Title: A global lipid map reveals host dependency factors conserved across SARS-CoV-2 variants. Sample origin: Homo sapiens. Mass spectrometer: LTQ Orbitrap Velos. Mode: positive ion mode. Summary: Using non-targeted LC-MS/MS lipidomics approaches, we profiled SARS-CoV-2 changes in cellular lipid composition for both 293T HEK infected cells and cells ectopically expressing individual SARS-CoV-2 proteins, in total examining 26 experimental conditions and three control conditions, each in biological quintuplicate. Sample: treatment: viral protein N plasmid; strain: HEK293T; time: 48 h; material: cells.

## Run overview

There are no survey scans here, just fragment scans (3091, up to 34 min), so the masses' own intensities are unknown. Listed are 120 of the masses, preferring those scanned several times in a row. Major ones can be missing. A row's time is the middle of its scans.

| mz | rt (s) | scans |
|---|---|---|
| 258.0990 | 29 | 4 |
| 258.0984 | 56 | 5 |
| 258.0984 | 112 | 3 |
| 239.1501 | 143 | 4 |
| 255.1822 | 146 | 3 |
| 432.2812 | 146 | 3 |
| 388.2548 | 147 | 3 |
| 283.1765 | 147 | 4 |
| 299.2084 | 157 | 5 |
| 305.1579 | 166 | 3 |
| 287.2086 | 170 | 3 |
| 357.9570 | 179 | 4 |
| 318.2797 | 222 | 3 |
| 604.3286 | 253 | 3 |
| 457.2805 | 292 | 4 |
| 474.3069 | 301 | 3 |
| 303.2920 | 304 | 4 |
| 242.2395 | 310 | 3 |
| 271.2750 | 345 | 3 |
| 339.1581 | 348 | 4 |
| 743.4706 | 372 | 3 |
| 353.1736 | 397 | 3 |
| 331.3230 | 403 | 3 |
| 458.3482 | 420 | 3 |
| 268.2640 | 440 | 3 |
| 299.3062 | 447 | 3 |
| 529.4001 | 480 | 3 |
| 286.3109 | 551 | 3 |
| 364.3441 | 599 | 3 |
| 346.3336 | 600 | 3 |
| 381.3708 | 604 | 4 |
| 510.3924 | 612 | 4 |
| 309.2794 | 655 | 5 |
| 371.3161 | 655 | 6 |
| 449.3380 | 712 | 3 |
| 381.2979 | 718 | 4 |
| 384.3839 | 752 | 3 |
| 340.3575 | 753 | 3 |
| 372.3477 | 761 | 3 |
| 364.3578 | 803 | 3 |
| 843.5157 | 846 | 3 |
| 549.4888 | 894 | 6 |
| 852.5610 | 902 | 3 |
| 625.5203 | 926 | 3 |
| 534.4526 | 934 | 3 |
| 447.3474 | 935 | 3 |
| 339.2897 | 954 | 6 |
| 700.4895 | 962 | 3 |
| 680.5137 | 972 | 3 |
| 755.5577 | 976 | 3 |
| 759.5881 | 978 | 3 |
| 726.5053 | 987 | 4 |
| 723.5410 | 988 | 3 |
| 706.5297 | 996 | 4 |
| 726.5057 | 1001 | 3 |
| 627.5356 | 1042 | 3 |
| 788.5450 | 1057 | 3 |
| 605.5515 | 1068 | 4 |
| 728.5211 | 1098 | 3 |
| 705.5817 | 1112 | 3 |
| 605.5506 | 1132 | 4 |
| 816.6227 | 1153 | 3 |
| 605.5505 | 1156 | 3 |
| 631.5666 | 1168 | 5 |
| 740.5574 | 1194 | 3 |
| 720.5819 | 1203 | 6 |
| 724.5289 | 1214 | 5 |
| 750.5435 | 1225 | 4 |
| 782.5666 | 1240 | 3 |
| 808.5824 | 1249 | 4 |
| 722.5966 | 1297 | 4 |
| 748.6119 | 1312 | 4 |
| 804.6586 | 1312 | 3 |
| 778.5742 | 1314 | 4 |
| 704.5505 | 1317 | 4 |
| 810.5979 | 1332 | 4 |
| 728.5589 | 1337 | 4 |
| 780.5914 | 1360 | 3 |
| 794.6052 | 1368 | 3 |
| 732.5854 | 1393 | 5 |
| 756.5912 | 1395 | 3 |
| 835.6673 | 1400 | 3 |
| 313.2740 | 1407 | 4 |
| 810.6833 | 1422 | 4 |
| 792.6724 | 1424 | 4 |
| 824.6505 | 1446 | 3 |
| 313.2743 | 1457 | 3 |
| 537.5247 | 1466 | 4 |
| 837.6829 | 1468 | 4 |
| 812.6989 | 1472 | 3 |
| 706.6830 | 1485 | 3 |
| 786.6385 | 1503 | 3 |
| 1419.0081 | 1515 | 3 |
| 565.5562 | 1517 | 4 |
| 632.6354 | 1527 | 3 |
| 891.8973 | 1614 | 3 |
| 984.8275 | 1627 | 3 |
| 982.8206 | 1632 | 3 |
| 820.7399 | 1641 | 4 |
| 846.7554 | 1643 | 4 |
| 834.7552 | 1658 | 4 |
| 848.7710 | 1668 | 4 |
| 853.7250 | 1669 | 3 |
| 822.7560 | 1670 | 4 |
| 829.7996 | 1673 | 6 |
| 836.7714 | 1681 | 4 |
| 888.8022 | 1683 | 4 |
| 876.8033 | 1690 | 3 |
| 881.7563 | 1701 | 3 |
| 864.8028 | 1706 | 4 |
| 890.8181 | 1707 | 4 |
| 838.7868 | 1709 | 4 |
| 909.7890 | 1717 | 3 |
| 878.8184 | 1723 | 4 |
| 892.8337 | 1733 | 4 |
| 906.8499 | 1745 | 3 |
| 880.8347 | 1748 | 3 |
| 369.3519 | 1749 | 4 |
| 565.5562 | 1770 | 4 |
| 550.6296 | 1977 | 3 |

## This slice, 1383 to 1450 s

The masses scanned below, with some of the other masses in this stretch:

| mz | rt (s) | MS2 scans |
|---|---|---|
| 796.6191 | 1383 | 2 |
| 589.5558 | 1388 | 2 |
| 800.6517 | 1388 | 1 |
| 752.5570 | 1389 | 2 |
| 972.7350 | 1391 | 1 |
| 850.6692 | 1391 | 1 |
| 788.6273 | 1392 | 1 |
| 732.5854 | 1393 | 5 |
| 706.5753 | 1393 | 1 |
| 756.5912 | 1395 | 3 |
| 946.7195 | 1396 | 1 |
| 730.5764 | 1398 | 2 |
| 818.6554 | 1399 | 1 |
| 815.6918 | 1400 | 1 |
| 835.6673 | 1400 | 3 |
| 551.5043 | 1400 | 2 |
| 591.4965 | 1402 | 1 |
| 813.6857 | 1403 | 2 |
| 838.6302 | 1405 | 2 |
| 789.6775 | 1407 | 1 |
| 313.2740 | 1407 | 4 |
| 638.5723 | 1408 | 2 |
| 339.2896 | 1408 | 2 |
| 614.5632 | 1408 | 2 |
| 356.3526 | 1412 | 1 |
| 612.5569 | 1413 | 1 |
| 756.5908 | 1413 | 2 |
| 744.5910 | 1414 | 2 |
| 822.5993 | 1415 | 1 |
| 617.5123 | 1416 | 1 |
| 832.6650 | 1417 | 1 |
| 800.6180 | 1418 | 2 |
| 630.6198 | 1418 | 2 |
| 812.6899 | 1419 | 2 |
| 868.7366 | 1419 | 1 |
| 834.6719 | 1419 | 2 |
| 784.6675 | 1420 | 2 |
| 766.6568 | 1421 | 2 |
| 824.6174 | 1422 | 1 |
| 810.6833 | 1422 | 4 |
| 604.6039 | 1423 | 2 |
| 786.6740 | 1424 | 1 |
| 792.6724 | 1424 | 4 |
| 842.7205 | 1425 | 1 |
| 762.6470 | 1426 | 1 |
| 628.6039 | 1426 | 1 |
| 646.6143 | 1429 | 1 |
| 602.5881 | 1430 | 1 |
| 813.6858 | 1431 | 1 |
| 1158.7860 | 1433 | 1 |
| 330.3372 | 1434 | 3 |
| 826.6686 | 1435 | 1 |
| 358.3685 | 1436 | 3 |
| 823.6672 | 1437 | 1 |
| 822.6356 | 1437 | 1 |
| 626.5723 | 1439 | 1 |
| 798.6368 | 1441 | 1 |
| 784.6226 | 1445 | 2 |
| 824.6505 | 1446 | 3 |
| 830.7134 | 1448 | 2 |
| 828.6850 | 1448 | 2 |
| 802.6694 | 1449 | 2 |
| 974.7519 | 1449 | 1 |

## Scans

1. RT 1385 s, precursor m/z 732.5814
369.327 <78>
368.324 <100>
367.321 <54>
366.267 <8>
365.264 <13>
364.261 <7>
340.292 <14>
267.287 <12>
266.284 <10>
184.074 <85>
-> Tentative composition C41H81NO7P+. What was isolated is the M+2 isotope of that ion.

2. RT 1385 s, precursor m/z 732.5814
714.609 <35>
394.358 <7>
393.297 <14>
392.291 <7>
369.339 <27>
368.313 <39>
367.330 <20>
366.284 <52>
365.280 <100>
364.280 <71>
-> Tentative composition C41H81NO7P+. What was isolated is the M+2 isotope of that ion.

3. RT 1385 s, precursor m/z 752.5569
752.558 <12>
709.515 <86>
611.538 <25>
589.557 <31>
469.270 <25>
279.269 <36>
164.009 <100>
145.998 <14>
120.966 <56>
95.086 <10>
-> Tentative composition C41H80NNaO7P+. This scan alone may not settle the call.
Fragment ions:
  752.558 = C41H80NNaO7P+ precursor
  709.515 = C39H75NaO7P+ loss of C2H5N
  611.538 = C39H72NaO3+
  589.557 = C39H73O3+
  469.270 = C23H43NaO6P+
  279.269 = C19H35O+
  164.009 = C2H8NNaO4P+
  145.998 = C2H6NNaO3P+
  95.086 = C7H11+

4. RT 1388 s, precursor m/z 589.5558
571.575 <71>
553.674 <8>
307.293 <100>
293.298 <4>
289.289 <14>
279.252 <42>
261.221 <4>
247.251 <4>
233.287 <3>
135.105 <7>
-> Tentative composition C39H73O3+. This scan alone may not settle the call. Much of the strong signal is not assigned to this ion.

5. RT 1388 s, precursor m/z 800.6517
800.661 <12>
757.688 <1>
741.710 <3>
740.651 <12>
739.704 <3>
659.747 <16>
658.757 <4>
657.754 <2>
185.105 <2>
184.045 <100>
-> Tentative composition C46H91NO7P+.

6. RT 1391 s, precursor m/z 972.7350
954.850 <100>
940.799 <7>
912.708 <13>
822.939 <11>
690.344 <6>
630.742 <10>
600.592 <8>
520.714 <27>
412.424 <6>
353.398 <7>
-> Tentative composition C54H102NO13+. This scan alone may not settle the call.

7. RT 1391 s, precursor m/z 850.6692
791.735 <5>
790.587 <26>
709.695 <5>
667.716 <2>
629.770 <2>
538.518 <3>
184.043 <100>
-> Tentative composition C50H93NO7P+.

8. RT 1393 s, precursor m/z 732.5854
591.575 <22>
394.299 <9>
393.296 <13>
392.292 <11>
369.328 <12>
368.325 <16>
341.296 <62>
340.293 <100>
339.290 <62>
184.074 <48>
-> No confident formula. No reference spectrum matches.

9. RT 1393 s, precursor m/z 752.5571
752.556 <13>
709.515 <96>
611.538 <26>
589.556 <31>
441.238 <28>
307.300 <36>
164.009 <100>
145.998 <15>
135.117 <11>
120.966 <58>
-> Ion C41H80NNaO7P+, likely [M+Na]+ of C41H80NO7P; structure open. This scan alone may not settle the call.
Fragment ions:
  752.556 = C41H80NNaO7P+ precursor
  709.515 = C39H75NaO7P+ loss of C2H5N
  611.538 = C39H72NaO3+
  589.556 = C39H73O3+
  441.238 = C21H39NaO6P+
  307.300 = C21H39O+
  164.009 = C2H8NNaO4P+
  145.998 = C2H6NNaO3P+
  135.117 = C10H15+

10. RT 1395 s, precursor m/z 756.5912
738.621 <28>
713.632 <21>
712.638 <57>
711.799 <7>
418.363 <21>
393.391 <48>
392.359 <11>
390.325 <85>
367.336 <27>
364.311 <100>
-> Tentative composition C43H83NO7P+. This scan alone may not settle the call.

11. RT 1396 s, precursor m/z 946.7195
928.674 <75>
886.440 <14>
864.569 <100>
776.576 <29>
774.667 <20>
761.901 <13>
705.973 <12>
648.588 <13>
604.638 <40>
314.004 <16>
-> Tentative composition C52H100NO13+. This scan alone may not settle the call. Much of the strong signal is not assigned to this ion.

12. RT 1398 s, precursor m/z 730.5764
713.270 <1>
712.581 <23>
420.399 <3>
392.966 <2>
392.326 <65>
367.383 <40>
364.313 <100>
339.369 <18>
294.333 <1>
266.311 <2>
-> Tentative composition C41H81NO7P+. This scan alone may not settle the call.

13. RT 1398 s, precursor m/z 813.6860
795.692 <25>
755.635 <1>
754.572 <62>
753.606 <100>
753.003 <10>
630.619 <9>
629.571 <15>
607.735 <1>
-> Tentative composition C47H94N2O6P+. This scan alone may not settle the call.

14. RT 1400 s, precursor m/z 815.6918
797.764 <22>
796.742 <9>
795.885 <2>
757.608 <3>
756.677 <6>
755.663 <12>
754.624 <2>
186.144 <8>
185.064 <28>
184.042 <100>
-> Tentative composition C47H94N2O6P+. What was isolated is the M+2 isotope of that ion.

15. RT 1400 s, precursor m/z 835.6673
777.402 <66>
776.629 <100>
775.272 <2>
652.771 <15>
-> Tentatively the lipid SM 42:2;O2 (C47H93N2O6P, [M+Na]+).
Fragment ions:
  776.629 = C45H88NNaO5P+ loss of C2H5NO

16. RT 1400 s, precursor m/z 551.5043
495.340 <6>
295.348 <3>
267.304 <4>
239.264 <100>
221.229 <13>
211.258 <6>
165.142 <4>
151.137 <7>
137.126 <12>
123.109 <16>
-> The ion is C35H67O4+. This scan alone may not settle the call. Much of the strong signal is not assigned to this ion.

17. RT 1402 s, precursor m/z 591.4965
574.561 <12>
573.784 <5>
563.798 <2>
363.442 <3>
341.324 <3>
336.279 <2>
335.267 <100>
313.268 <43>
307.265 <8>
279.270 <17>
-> Tentative composition C35H68NaO5+. This ion alone may not settle the call.

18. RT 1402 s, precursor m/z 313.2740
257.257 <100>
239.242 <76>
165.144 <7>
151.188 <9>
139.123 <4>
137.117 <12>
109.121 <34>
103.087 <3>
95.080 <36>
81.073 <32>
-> The ion is C19H37O3+. This scan alone may not settle the call. Much of the strong signal is not assigned to this ion.

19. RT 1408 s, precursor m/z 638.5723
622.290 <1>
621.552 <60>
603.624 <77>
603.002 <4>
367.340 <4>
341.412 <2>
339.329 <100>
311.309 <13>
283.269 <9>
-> Tentative composition C39H76NO5+. Much of the strong signal is not assigned to this ion.

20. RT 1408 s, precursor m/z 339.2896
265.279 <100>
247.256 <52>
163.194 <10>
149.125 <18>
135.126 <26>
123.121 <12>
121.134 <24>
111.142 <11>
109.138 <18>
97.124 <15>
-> The ion is C21H39O3+. This scan alone may not settle the call. Much of the strong signal is not assigned to this ion.

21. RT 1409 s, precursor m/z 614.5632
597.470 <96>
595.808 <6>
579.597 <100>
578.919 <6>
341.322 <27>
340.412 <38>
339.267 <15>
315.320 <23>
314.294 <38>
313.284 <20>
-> The ion is C37H74NO5+. What was isolated is the M+2 isotope of that ion.

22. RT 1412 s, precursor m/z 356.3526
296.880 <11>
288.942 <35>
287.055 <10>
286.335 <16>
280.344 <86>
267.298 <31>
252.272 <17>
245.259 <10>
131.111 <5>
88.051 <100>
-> Tentative composition C22H46NO2+. Much of the strong signal is not assigned to this ion.

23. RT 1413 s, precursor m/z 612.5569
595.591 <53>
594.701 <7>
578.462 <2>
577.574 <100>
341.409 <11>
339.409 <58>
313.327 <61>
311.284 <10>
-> Tentative composition C37H74NO5+. Much of the strong signal is not assigned to this ion.

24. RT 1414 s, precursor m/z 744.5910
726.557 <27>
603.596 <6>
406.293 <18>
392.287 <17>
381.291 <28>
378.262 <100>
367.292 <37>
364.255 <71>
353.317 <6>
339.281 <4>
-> Tentative composition C42H83NO7P+. This scan alone may not settle the call.

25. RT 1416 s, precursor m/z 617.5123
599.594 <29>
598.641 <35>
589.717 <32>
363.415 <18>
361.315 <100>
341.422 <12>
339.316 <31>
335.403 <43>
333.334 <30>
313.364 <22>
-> Tentative composition C37H70NaO5+. This ion alone may not settle the call.

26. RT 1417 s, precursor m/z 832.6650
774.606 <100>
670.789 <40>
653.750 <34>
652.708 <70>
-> Tentative composition C48H91NNaO8+. This ion alone may not settle the call.

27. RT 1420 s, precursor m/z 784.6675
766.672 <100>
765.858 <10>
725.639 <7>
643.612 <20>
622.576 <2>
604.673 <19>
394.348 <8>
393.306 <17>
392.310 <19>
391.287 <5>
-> Tentative composition C46H90NO8+. This scan alone may not settle the call. Much of the strong signal is not assigned to this ion.

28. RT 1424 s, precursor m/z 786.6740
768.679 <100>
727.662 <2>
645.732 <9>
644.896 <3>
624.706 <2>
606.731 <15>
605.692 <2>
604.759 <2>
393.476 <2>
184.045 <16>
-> Tentative composition C46H90NO8+. What was isolated is the M+2 isotope of that ion.

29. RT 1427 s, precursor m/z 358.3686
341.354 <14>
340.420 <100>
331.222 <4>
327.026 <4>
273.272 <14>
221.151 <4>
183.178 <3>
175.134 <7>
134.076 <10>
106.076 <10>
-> Tentative composition C22H48NO2+.

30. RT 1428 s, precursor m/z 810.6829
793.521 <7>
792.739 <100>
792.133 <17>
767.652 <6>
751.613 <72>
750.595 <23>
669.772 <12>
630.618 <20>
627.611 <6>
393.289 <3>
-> Tentative composition C48H92NO8+.

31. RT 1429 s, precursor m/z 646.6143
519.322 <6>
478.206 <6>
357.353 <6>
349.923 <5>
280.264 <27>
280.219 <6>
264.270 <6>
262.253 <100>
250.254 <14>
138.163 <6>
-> Ion C42H80NO3+, likely [M+H]+ of C42H79NO3; structure open. This scan alone may not settle the call.
Fragment ions:
  280.264 = C18H34NO+
  264.270 = C18H34N+
  262.253 = C18H32N+
  250.254 = C17H32N+

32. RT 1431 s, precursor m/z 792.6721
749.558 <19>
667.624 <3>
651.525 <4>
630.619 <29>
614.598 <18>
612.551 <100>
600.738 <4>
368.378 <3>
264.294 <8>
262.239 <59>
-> Tentative composition C48H90NO7+.

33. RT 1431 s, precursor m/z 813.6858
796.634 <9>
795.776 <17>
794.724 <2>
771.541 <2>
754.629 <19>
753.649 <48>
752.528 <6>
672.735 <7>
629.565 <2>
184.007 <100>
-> [M+H]+ of SM 42:2;O2, C47H93N2O6P. This scan alone may not settle the call.

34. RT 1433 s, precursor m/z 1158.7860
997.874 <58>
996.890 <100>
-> Tentative composition C60H113NNaO18+. This ion alone may not settle the call.

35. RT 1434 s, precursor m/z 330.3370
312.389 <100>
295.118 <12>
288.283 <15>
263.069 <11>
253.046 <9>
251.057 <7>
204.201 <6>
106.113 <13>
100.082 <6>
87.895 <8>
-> Tentative composition C20H44NO2+. Much of the strong signal is not assigned to this ion.

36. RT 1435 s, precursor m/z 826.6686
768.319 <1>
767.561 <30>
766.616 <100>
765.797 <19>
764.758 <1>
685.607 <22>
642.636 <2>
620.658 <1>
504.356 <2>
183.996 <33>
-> Tentative composition C48H93NO7P+. This scan alone may not settle the call.

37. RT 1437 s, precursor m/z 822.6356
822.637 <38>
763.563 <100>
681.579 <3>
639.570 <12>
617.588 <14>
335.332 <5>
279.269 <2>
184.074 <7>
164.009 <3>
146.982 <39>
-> Ion C46H90NNaO7P+, likely [M+Na]+ of C46H90NO7P; structure open.
Fragment ions:
  822.637 = C46H90NNaO7P+ precursor
  763.563 = C43H81NaO7P+ loss of C3H9N
  617.588 = C41H77O3+
  335.332 = C23H43O+
  146.982 = C2H5NaO4P+

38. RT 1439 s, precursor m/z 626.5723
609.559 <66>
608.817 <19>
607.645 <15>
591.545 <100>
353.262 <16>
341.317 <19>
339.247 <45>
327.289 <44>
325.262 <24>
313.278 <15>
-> Tentative composition C38H76NO5+. Much of the strong signal is not assigned to this ion.

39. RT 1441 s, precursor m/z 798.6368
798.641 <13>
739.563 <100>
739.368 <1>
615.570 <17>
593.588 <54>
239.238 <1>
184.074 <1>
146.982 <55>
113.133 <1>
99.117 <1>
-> Likely the lipid PC O-36:0 (C44H90NO7P, [M+Na]+).
Fragment ions:
  798.641 = C44H90NNaO7P+ precursor
  739.563 = C41H81NaO7P+ loss of C3H9N
  593.588 = C39H77O3+
  146.982 = C2H5NaO4P+

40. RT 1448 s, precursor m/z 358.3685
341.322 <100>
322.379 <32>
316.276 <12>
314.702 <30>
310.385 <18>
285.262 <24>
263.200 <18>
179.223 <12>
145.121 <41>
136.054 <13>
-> Tentative composition C22H48NO2+. Much of the strong signal is not assigned to this ion.

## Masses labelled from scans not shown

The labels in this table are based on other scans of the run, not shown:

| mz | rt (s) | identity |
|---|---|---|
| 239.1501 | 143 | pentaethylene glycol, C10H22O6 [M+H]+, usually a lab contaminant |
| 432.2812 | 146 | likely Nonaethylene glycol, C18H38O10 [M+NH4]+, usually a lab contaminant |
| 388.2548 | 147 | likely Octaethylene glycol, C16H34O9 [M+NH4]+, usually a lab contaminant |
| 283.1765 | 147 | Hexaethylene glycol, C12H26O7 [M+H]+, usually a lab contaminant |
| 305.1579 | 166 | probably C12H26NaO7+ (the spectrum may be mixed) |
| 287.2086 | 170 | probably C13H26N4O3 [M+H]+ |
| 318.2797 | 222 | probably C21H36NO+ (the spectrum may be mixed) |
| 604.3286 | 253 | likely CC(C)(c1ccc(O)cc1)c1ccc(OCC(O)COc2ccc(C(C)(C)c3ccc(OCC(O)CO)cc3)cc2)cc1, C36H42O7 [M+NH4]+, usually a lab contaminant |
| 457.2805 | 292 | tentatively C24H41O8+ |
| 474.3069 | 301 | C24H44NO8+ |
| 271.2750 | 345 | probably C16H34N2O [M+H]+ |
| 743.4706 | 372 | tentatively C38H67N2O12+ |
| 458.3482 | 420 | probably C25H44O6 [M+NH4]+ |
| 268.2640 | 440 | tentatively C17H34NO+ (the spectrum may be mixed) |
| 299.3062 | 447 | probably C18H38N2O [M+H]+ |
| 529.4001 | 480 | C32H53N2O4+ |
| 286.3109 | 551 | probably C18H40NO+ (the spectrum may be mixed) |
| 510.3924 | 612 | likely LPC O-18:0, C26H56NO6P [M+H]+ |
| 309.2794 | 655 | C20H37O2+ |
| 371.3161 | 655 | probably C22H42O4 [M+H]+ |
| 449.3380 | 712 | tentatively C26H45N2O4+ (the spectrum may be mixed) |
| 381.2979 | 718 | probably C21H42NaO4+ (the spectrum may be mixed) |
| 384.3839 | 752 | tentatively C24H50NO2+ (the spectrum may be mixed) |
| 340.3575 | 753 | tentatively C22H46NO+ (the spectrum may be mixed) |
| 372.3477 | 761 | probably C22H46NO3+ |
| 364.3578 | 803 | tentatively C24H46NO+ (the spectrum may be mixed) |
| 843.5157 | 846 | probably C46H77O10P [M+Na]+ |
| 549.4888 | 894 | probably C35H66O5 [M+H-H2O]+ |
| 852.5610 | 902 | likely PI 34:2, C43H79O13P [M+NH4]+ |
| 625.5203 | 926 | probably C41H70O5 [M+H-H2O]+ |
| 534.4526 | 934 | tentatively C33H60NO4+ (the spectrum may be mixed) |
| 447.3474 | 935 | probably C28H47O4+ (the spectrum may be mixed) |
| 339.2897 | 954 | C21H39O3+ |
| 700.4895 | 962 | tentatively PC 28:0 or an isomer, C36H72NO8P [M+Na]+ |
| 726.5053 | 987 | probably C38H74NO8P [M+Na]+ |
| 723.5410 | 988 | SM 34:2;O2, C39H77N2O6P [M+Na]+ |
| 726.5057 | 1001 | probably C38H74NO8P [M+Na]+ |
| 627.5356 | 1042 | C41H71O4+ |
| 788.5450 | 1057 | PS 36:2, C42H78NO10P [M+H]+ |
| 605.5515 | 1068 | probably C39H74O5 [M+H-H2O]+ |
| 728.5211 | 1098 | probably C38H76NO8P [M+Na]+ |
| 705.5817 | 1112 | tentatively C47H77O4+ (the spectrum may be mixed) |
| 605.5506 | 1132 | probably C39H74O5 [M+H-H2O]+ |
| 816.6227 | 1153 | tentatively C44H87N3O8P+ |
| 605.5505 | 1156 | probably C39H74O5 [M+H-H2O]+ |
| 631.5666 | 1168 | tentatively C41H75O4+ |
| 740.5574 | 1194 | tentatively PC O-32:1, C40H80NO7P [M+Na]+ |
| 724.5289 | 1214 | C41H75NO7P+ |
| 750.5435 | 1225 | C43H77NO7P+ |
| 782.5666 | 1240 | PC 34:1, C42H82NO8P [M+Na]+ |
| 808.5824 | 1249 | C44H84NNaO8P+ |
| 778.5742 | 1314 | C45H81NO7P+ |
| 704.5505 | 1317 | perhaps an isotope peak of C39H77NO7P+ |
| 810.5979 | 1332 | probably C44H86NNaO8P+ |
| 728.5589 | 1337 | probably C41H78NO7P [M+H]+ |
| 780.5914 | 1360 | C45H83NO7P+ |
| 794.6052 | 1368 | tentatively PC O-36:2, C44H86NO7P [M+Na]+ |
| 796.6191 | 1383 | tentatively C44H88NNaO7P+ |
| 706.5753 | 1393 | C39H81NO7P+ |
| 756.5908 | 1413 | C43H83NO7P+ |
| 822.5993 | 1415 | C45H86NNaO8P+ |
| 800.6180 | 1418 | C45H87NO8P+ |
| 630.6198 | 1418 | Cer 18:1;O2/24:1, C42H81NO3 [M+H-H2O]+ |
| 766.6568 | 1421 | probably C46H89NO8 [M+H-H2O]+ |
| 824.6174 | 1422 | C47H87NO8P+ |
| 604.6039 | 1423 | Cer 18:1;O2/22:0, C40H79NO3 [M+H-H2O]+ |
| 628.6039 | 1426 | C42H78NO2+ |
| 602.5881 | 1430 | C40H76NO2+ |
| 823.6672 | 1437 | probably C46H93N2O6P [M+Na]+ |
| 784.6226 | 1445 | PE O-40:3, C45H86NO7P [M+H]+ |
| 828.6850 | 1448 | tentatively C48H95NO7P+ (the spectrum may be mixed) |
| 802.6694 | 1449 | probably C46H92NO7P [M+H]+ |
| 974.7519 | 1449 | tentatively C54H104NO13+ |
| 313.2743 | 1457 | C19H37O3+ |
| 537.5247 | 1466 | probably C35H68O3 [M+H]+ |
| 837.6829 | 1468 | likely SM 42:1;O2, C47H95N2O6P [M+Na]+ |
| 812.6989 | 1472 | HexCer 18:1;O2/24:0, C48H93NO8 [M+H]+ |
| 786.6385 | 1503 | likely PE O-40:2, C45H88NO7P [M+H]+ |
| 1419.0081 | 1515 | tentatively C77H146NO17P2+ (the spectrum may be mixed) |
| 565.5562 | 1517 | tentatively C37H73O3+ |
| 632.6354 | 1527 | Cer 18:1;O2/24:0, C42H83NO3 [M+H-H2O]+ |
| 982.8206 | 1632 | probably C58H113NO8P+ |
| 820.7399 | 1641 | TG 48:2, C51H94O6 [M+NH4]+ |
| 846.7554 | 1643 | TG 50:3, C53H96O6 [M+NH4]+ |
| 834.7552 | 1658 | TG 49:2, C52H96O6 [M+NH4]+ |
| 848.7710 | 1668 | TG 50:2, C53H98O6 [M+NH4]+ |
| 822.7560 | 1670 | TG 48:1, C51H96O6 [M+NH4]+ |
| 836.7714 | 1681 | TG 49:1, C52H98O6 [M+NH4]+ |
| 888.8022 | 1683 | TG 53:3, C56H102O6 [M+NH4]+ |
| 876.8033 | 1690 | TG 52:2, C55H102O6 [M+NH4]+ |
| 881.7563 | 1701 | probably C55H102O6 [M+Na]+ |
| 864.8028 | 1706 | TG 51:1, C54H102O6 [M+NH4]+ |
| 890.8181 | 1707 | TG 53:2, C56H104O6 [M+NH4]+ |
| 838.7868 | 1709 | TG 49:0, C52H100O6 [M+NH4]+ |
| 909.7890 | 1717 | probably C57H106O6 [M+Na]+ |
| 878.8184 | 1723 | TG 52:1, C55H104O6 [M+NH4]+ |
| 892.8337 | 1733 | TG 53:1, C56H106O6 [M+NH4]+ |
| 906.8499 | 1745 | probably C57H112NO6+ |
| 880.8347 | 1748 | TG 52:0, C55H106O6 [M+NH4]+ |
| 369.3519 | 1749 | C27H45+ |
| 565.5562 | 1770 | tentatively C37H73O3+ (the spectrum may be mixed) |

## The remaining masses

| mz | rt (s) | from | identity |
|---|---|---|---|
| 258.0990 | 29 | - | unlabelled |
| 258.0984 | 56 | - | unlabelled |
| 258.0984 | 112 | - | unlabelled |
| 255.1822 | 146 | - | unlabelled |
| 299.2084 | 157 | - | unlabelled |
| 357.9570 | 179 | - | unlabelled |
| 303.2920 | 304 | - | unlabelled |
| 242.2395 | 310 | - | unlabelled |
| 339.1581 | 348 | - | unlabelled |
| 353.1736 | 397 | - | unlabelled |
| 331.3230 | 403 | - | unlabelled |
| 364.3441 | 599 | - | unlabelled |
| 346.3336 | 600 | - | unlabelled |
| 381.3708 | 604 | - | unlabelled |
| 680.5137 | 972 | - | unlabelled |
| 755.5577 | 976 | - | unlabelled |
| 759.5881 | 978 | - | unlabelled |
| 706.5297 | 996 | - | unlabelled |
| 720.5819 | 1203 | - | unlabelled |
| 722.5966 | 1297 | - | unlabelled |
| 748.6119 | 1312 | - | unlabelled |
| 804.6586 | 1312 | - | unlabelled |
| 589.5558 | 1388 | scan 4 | tentatively C39H73O3+ (the spectrum may be mixed) |
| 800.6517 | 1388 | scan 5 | tentatively C46H91NO7P+ |
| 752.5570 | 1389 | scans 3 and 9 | probably C41H80NO7P [M+Na]+ |
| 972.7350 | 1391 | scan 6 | tentatively C54H102NO13+ |
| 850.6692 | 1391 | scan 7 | tentatively C50H93NO7P+ |
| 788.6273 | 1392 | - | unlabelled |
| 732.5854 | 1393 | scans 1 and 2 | perhaps an isotope peak of C41H81NO7P+ |
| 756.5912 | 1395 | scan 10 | tentatively C43H83NO7P+ |
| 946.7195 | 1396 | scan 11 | tentatively C52H100NO13+ (the spectrum may be mixed) |
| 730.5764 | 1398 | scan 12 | tentatively C41H81NO7P+ |
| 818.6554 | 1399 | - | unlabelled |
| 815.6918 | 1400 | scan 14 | perhaps an isotope peak of C47H94N2O6P+ |
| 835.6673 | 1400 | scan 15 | tentatively SM 42:2;O2, C47H93N2O6P [M+Na]+ |
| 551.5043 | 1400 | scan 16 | probably C35H67O4+ (the spectrum may be mixed) |
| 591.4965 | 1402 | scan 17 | tentatively C35H68NaO5+ |
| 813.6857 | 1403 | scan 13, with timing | probably [M+H]+ of the molecule that gives 835.6673 (tentatively SM 42:2;O2) |
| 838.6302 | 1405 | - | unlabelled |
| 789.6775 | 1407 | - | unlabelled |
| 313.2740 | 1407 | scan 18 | probably C19H37O3+ (the spectrum may be mixed) |
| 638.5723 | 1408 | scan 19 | tentatively C39H76NO5+ (the spectrum may be mixed) |
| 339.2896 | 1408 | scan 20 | probably C21H39O3+ (the spectrum may be mixed) |
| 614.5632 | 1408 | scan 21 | perhaps an isotope peak of C37H74NO5+ |
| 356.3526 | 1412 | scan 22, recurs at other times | tentatively C22H46NO2+ (the spectrum may be mixed) (perhaps background, or a peak's tail) |
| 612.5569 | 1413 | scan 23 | tentatively C37H74NO5+ (the spectrum may be mixed) |
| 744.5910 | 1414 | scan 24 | tentatively C42H83NO7P+ |
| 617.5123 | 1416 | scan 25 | tentatively C37H70NaO5+ |
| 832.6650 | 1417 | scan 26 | tentatively C48H91NNaO8+ |
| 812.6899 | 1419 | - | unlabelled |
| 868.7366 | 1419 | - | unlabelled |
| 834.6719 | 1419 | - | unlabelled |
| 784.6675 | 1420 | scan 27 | tentatively C46H90NO8+ (the spectrum may be mixed) |
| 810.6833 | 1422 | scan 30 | tentatively C48H92NO8+ |
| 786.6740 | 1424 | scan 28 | perhaps an isotope peak of C46H90NO8+ |
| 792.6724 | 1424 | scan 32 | tentatively C48H90NO7+ |
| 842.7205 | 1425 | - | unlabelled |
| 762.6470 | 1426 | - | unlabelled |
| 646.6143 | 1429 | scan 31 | probably C42H79NO3 [M+H]+ |
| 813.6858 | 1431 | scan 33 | likely SM 42:2;O2, C47H93N2O6P [M+H]+ |
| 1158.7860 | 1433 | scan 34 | tentatively C60H113NNaO18+ |
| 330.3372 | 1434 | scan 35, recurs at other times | tentatively C20H44NO2+ (the spectrum may be mixed) (perhaps background, or a peak's tail) |
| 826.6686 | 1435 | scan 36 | tentatively C48H93NO7P+ |
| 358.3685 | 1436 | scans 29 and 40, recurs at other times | tentatively C22H48NO2+ (perhaps background, or a peak's tail) |
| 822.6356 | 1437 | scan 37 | probably C46H90NO7P [M+Na]+ |
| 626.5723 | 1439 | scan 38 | tentatively C38H76NO5+ (the spectrum may be mixed) |
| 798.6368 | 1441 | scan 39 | likely PC O-36:0, C44H90NO7P [M+Na]+ |
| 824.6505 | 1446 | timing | probably [M+Na]+ of the molecule that gives 802.6694 (C46H92NO7P) |
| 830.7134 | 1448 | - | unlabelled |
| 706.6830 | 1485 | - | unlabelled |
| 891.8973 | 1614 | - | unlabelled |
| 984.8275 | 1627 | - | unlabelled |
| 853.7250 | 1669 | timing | probably [M+Na]+ of the molecule that gives 848.7710 (TG 50:2) |
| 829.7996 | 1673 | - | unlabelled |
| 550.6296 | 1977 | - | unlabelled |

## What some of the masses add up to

- At 1400 s, 2 masses probably come from one molecule, tentatively SM 42:2;O2 (C47H93N2O6P): 835.6673 [M+Na]+ and 813.6857 [M+H]+.
- At 1449 s, 2 masses probably come from one molecule, C46H92NO7P: 802.6694 [M+H]+ and 824.6505 [M+Na]+.
- At 1668 s, 2 masses probably come from one molecule, TG 50:2 (C53H98O6): 848.7710 [M+NH4]+ and 853.7250 [M+Na]+.